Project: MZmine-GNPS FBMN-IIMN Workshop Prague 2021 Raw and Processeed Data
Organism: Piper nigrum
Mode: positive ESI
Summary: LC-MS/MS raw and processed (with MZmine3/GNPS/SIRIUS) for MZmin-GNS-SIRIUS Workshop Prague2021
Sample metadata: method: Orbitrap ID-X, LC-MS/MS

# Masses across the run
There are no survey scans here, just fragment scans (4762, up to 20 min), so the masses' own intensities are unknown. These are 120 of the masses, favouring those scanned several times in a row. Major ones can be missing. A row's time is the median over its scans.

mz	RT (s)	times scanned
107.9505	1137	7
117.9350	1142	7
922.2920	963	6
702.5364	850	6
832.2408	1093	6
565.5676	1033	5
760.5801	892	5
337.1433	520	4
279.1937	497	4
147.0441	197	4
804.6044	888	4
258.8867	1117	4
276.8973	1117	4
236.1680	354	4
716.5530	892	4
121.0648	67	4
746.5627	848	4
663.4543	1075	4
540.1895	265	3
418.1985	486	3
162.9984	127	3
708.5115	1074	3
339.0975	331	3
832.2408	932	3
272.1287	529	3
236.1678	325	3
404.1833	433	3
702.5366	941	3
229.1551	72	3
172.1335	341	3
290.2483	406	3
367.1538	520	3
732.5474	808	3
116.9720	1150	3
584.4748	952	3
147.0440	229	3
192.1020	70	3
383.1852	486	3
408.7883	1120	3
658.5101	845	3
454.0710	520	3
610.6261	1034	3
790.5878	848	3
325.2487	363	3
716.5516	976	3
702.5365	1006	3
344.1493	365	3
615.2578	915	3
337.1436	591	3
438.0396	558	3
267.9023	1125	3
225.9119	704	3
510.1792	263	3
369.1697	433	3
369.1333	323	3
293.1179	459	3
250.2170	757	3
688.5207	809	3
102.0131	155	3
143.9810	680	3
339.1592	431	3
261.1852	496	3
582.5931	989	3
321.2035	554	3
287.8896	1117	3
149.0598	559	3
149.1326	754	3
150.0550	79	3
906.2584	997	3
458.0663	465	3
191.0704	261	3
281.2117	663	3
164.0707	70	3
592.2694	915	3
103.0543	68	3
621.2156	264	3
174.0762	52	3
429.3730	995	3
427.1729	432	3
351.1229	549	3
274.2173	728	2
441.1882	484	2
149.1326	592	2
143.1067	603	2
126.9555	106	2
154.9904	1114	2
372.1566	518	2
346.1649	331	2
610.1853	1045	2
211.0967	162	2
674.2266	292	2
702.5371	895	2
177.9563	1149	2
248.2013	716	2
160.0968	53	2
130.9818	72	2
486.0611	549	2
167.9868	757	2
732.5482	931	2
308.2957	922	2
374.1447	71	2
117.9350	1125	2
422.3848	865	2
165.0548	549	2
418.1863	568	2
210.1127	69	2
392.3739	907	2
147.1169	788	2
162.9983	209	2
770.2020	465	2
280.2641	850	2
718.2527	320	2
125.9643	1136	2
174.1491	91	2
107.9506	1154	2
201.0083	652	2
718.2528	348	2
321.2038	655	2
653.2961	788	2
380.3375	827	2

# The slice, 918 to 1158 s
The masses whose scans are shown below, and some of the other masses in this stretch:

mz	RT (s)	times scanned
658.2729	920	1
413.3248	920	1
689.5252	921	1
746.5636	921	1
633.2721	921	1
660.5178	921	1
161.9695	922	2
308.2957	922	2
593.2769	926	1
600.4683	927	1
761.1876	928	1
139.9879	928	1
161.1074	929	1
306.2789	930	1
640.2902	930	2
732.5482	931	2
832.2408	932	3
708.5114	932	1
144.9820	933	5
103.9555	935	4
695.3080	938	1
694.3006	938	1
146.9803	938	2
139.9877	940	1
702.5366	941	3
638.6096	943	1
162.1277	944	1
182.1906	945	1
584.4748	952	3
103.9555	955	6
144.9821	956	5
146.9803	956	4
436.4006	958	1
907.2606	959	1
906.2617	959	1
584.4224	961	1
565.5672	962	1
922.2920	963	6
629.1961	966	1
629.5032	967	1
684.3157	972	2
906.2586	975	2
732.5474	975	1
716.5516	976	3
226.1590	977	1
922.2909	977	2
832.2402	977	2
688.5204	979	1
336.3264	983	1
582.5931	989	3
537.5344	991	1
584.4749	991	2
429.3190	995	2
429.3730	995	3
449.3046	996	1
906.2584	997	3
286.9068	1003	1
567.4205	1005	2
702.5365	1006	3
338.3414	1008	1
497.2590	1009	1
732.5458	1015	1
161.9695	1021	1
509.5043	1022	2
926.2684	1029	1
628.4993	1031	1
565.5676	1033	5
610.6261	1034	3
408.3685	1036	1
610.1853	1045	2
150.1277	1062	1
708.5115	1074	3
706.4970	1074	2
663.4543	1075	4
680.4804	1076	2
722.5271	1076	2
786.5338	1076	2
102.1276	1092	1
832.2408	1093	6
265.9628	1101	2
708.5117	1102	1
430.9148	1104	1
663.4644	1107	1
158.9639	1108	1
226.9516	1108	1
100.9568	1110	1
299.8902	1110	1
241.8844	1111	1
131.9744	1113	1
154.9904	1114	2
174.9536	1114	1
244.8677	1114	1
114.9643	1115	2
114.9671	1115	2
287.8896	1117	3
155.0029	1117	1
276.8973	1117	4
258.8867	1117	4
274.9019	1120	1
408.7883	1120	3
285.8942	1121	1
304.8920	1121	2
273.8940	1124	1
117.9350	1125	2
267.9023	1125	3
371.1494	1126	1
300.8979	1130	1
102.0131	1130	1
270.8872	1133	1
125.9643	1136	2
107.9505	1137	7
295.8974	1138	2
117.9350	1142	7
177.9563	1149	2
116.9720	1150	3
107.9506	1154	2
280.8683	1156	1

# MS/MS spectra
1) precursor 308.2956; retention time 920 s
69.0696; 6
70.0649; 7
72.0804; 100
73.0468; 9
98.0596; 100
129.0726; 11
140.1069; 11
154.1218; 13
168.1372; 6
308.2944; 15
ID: A weak lead: FA 16:1 amide of pyrrolidine, C20H37NO, [M+H]+. Confidence 0.57.
Assigned peaks: 308.2944 C20H38NO+ (precursor); 168.1372 C10H18NO+; 154.1218 C9H16NO+; 140.1069 C8H14NO+; 98.0596 C5H8NO+; 72.0804 C4H10N+; 70.0649 C4H8N+; 69.0696 C5H9+

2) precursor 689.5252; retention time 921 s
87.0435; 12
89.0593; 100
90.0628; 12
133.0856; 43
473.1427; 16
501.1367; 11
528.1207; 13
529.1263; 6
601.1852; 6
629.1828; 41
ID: Tentative composition C34H74NO12+. What was isolated is the M+1 isotope of that ion. Confidence 0.53.

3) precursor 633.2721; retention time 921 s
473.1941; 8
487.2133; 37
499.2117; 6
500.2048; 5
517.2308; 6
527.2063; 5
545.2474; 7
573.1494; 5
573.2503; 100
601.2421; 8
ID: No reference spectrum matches. Formula: undetermined. Mass differences fit C2H4O2 to 573.2503, C6H10O4 to 487.2133.

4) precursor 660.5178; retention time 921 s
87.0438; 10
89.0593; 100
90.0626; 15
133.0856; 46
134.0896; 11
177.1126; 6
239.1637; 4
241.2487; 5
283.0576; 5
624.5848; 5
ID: Tentative composition C33H72NO11+. What was isolated is the M+2 isotope of that ion. Confidence 0.81.

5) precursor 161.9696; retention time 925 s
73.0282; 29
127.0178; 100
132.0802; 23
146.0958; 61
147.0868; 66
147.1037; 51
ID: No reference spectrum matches. Formula: undetermined.

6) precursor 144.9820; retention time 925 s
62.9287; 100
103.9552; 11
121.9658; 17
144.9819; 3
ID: Likely inorganic or metal-containing ion. Confidence 0.80.

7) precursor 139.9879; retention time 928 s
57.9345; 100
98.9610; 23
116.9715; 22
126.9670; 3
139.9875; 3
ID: Likely inorganic or metal-containing ion. Confidence 0.80.

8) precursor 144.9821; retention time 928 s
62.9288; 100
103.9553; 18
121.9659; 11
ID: Likely inorganic or metal-containing ion. Confidence 0.80.

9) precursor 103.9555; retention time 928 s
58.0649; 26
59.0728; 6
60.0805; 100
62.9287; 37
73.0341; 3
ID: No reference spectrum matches. Formula: undetermined.

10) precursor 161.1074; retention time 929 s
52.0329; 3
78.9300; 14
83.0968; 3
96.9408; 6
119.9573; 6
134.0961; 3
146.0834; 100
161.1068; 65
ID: Composition C10H13N2+; not identified further. Confidence 0.98.
Assigned peaks: 161.1068 C10H13N2+ (precursor); 146.0834 C9H10N2+•

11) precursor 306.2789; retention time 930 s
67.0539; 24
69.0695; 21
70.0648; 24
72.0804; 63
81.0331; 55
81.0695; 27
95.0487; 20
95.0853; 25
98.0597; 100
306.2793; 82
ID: A weak lead: FA 16:2 amide of pyrrolidine, C20H35NO, [M+H]+. Confidence 0.51.
Assigned peaks: 306.2793 C20H36NO+ (precursor); 98.0597 C5H8NO+; 95.0853 C7H11+; 95.0487 C6H7O+; 81.0695 C6H9+; 81.0331 C5H5O+; 72.0804 C4H10N+; 70.0648 C4H8N+; 69.0695 C5H9+; 67.0539 C5H7+

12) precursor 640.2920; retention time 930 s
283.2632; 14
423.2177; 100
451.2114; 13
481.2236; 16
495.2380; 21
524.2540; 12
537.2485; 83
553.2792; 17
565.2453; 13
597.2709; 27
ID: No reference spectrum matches. Ranked ion formulas (unconfirmed): C38H42NO8+, score 0.20.

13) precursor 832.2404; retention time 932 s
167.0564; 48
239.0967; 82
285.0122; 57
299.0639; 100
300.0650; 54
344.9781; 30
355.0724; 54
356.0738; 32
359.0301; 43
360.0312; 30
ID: Likely siloxane background ion. Confidence 0.95.

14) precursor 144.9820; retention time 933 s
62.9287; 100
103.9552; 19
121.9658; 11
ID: Likely inorganic or metal-containing ion. Confidence 0.80.

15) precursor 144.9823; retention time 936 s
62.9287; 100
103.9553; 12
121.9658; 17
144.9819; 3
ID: Likely inorganic or metal-containing ion. Confidence 0.80.

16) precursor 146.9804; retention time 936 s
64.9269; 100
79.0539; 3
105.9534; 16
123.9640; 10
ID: Likely inorganic or metal-containing ion. This scan alone may not settle the call. Confidence 0.78.

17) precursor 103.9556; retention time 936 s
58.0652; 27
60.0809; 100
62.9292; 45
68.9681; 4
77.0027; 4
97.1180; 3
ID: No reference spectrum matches. Formula: undetermined.

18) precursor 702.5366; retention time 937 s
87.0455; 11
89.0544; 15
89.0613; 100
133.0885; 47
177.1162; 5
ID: Tentative composition C35H76NO12+. Much of the strong signal is not assigned to this ion.

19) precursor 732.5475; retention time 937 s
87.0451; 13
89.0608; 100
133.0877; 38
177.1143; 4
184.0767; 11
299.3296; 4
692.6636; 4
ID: Composition C36H78NO13+; not identified further. This scan alone may not settle the call.

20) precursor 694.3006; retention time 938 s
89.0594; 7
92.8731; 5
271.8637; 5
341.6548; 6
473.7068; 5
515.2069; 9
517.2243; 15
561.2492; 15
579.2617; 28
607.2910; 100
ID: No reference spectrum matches. Ranked ion formulas (unconfirmed): C41H44NO9+, score 0.34. Low-mass fragments fit 89.0594 C4H9O2+.

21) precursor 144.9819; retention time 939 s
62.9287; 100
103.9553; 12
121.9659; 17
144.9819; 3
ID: Likely inorganic or metal-containing ion. Confidence 0.80.

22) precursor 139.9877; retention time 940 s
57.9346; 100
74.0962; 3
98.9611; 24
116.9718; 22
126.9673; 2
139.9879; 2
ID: Likely inorganic or metal-containing ion. Confidence 0.80.

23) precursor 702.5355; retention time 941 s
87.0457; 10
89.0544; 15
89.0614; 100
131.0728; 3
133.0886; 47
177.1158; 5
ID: Tentative composition C35H76NO12+. Much of the strong signal is not assigned to this ion.

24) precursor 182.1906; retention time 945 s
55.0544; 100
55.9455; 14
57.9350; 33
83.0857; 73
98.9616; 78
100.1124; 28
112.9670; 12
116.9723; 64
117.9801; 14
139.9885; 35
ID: Composition C12H24N+; not identified further. Much of the strong signal is not assigned to this ion.

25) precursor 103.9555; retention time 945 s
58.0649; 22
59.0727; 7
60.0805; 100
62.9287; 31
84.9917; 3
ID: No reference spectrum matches. Formula: undetermined.

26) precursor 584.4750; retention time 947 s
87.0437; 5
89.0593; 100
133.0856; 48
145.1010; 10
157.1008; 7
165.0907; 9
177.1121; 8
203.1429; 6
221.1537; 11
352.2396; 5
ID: C30H66NO9+; most likely C30H62O9 as [M+NH4]+. No structure assigned. This scan alone may not settle the call. Confidence 0.89.
Possible structures for C30H62O9 [M+NH4]+ (probability): CCCCCCCCCCCCCCOCCOCCOCCOCCOCCOCCOCCOCCO: 0.36; other: 0.64
Assigned peaks: 221.1537 C14H21O2+; 203.1429 C14H19O+; 177.1121 C8H17O4+; 165.0907 C10H13O2+; 157.1008 C12H13+; 145.1010 C11H13+; 133.0856 C6H13O3+; 89.0593 C4H9O2+; 87.0437 C4H7O2+

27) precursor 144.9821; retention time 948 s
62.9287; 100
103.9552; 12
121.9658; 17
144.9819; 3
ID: Likely inorganic or metal-containing ion. Confidence 0.80.

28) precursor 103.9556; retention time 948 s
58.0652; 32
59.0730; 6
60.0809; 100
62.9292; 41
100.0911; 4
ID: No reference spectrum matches. Formula: undetermined.

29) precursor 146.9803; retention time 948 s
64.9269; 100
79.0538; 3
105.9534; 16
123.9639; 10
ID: Likely inorganic or metal-containing ion. This scan alone may not settle the call. Confidence 0.78.

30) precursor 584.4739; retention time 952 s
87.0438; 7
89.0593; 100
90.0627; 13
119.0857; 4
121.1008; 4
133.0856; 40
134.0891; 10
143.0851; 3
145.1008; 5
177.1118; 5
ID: [M+NH4]+ of C30H62O9; a weak lead is CCCCCCCCCCCCCCOCCOCCOCCOCCOCCOCCOCCOCCO or something close to it. Confidence 0.51.
Possible structures for C30H62O9 [M+NH4]+ (probability): CCCCCCCCCCCCCCOCCOCCOCCOCCOCCOCCOCCOCCO: 0.26; other: 0.74
Assigned peaks: 177.1118 C8H17O4+; 145.1008 C11H13+; 133.0856 C6H13O3+; 121.1008 C9H13+; 89.0593 C4H9O2+; 87.0438 C4H7O2+

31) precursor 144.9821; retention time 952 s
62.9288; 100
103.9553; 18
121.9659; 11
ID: Likely inorganic or metal-containing ion. Confidence 0.80.

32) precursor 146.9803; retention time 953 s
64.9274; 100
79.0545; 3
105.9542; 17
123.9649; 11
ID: Likely inorganic or metal-containing ion. This scan alone may not settle the call. Confidence 0.78.

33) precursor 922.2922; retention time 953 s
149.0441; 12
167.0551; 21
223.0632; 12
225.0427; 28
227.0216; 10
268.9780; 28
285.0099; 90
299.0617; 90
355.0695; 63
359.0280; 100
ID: Likely siloxane background ion. Confidence 0.95.

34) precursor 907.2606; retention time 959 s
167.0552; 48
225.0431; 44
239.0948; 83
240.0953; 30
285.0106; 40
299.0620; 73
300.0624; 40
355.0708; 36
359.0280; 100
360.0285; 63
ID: Likely siloxane background ion. Confidence 0.95.

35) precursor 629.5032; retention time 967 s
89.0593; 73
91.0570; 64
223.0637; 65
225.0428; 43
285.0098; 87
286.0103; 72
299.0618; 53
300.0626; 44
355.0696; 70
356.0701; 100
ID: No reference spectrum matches. Formula: undetermined. Low-mass fragments fit 89.0593 C4H9O2+.

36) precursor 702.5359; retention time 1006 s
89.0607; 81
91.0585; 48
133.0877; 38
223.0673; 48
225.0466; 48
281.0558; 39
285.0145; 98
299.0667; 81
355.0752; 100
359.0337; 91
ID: Likely siloxane background ion. Confidence 0.95.

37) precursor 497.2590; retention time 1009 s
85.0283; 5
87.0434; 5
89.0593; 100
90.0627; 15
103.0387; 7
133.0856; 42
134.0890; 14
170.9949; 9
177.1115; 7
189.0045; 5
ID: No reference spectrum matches. Formula: undetermined. Low-mass fragments fit 133.0856 C6H13O3+, 103.0387 C4H7O3+, 89.0593 C4H9O2+, 87.0434 C4H7O2+, 85.0283 C4H5O2+.

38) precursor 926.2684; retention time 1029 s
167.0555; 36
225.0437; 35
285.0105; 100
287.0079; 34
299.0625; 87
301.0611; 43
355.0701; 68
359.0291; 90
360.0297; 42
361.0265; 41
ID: Likely siloxane background ion. Confidence 0.95.

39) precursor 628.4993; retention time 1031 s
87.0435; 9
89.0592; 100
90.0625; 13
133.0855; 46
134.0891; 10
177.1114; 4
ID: C32H70NO10+; most likely C32H66O10 as [M+NH4]+. No structure assigned. Confidence 0.78. Likely class: Organooxygen compounds.
Possible structures for C32H66O10 [M+NH4]+ (probability): CCCCCCCCCCCCCCOCCOCCOCCOCCOCCOCCOCCOCCOCCO: 0.15; CCCCCCCCCCCCC(C)OCCOCCOCCOCCOCCOCCOCCOCCOCCO (in silico): 0.04; other: 0.81
Assigned peaks: 177.1114 C8H17O4+; 133.0855 C6H13O3+; 89.0592 C4H9O2+; 87.0435 C4H7O2+

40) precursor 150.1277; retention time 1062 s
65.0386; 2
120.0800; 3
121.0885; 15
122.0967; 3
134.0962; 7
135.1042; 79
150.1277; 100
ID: Composition C10H16N+; not identified further. This scan alone may not settle the call. Confidence 0.97.
Assigned peaks: 150.1277 C10H16N+ (precursor); 135.1042 C9H13N+•; 134.0962 C9H12N+ loss of CH4; 121.0885 C8H11N+•

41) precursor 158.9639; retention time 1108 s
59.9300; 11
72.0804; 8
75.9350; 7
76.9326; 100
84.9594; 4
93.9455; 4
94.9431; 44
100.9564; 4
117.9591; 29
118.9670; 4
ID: Likely salt cluster ion. Confidence 0.80.

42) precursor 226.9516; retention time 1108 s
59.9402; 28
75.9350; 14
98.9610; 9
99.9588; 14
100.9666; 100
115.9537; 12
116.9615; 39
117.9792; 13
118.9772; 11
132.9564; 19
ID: Likely salt cluster ion. Confidence 0.80.

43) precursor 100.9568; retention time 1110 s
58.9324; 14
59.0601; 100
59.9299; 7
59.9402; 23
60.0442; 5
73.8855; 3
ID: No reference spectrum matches. Formula: undetermined.

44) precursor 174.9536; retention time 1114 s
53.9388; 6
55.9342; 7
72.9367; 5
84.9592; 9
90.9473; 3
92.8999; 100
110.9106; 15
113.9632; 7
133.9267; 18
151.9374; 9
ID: Likely inorganic or metal-containing ion. Confidence 0.80.

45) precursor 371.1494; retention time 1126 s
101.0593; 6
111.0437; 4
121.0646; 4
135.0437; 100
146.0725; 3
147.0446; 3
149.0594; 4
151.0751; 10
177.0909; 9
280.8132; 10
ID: C21H23O6+; most likely C21H22O6 as [M+H]+. No structure assigned. Confidence 0.70.
Possible structures for C21H22O6 [M+H]+ (probability): Kusunokinin, COc1ccc(CC2COC(=O)C2Cc2ccc3c(c2)OCO3)cc1OC: 0.27; Planinin, COc1ccc(C2OCC3C(c4ccc5c(c4)OCO5)OCC23)cc1OC: 0.15; other: 0.58
Assigned peaks: 177.0909 C11H13O2+; 151.0751 C9H11O2+; 135.0437 C8H7O2+; 101.0593 C5H9O2+

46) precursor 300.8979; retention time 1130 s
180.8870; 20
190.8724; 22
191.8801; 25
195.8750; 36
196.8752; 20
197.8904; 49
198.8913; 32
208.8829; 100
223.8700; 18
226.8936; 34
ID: Likely inorganic or metal-containing ion. Confidence 0.80.

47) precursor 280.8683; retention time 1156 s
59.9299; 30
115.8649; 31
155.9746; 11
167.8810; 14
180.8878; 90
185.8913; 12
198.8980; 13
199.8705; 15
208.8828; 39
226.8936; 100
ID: Likely inorganic or metal-containing ion. Confidence 0.65.

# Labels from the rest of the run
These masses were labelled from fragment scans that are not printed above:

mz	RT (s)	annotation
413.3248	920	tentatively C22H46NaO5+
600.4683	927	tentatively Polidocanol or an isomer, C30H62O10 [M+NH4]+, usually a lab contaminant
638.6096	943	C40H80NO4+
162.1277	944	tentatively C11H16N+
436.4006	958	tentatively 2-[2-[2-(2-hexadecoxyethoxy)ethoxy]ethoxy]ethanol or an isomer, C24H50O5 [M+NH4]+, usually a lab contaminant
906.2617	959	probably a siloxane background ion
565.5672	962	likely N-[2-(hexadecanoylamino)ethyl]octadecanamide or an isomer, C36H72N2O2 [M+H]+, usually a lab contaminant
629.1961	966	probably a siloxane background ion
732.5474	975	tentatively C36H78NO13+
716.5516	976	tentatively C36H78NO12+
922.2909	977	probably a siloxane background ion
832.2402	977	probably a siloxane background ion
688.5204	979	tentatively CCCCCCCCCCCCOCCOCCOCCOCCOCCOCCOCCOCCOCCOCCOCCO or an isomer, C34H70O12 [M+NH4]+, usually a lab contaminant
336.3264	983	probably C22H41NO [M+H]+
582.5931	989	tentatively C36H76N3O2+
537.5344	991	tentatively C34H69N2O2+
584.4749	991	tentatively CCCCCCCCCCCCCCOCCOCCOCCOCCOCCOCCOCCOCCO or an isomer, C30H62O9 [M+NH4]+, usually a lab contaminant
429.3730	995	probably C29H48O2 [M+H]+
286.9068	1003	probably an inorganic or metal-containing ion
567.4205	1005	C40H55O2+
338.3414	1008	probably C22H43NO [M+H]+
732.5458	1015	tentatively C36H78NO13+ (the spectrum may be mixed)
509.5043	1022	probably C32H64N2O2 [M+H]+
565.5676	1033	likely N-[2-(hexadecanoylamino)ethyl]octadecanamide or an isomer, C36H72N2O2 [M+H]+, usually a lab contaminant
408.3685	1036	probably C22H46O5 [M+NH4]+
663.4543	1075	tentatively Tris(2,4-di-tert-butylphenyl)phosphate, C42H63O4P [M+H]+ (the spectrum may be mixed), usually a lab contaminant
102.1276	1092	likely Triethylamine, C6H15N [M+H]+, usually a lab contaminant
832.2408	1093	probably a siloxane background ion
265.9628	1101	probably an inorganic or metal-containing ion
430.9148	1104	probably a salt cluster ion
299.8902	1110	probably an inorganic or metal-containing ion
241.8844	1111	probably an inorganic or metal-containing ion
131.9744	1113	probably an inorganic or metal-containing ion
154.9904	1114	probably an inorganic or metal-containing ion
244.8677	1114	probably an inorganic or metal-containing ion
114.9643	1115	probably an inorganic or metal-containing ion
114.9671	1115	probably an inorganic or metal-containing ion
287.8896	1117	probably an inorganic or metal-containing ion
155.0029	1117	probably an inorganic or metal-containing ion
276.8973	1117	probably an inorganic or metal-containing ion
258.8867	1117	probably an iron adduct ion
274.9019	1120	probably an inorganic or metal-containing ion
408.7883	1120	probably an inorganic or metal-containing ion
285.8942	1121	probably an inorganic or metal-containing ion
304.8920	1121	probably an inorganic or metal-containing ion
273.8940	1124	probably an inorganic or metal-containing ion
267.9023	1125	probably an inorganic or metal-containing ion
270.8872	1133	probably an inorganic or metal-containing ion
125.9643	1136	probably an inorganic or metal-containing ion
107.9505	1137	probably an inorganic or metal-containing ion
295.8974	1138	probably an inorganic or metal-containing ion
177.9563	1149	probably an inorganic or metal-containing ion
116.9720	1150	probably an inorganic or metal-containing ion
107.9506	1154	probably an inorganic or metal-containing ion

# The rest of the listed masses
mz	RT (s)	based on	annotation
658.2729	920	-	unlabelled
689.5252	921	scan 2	perhaps an isotope peak of C34H74NO12+
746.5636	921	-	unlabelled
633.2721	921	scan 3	unlabelled
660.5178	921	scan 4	perhaps an isotope peak of C33H72NO11+
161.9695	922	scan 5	unlabelled
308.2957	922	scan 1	tentatively FA 16:1 amide of pyrrolidine, C20H37NO [M+H]+
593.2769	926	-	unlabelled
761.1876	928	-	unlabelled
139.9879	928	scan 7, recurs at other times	probably an inorganic or metal-containing ion (perhaps background, or a peak's tail)
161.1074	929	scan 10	C10H13N2+
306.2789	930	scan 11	tentatively FA 16:2 amide of pyrrolidine, C20H35NO [M+H]+
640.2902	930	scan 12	unlabelled
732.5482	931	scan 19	probably C36H78NO13+
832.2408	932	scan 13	probably a siloxane background ion
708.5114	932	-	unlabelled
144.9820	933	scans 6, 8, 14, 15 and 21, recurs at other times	probably an inorganic or metal-containing ion (perhaps background, or a peak's tail)
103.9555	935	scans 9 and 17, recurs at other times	unlabelled (perhaps background, or a peak's tail)
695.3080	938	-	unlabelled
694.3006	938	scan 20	unlabelled
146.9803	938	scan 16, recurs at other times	probably an inorganic or metal-containing ion (perhaps background, or a peak's tail)
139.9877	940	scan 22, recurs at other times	probably an inorganic or metal-containing ion (perhaps background, or a peak's tail)
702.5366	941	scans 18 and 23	tentatively C35H76NO12+ (the spectrum may be mixed)
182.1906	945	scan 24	probably C12H24N+ (the spectrum may be mixed)
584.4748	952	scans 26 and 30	tentatively CCCCCCCCCCCCCCOCCOCCOCCOCCOCCOCCOCCOCCO or an isomer, C30H62O9 [M+NH4]+, usually a lab contaminant
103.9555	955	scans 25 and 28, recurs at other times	unlabelled (perhaps background, or a peak's tail)
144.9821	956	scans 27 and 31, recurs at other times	probably an inorganic or metal-containing ion (perhaps background, or a peak's tail)
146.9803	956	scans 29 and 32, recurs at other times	probably an inorganic or metal-containing ion (perhaps background, or a peak's tail)
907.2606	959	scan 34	probably a siloxane background ion
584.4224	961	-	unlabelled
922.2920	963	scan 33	probably a siloxane background ion
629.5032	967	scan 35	unlabelled
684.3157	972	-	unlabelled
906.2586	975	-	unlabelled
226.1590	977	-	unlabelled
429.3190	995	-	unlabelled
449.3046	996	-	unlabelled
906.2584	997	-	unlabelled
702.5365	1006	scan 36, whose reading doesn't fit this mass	unlabelled
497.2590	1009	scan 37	unlabelled
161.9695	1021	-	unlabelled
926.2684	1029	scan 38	probably a siloxane background ion
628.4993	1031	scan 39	probably C32H66O10 [M+NH4]+, in a PEG-type series, so probably a contaminant
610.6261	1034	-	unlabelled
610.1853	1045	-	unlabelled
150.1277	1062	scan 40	probably C10H16N+
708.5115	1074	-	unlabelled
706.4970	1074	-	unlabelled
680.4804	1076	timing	probably [M+NH4]+ of the molecule that gives 663.4543 (tentatively Tris(2,4-di-tert-butylphenyl)phosphate), usually a lab contaminant
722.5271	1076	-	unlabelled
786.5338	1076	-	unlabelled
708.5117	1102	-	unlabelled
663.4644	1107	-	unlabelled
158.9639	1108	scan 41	probably a salt cluster ion
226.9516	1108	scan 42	probably a salt cluster ion
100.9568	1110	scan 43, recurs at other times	unlabelled (perhaps background, or a peak's tail)
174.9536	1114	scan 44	probably an inorganic or metal-containing ion
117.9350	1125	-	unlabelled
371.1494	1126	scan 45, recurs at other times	probably C21H22O6 [M+H]+ (perhaps background, or a peak's tail)
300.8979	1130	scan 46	probably an inorganic or metal-containing ion
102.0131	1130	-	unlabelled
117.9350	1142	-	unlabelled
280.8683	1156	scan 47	probably an inorganic or metal-containing ion

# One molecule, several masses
- At 1075 s, 2 masses probably come from one molecule, tentatively Tris(2,4-di-tert-butylphenyl)phosphate (C42H63O4P), usually a lab contaminant: 663.4543 [M+H]+ and 680.4804 [M+NH4]+.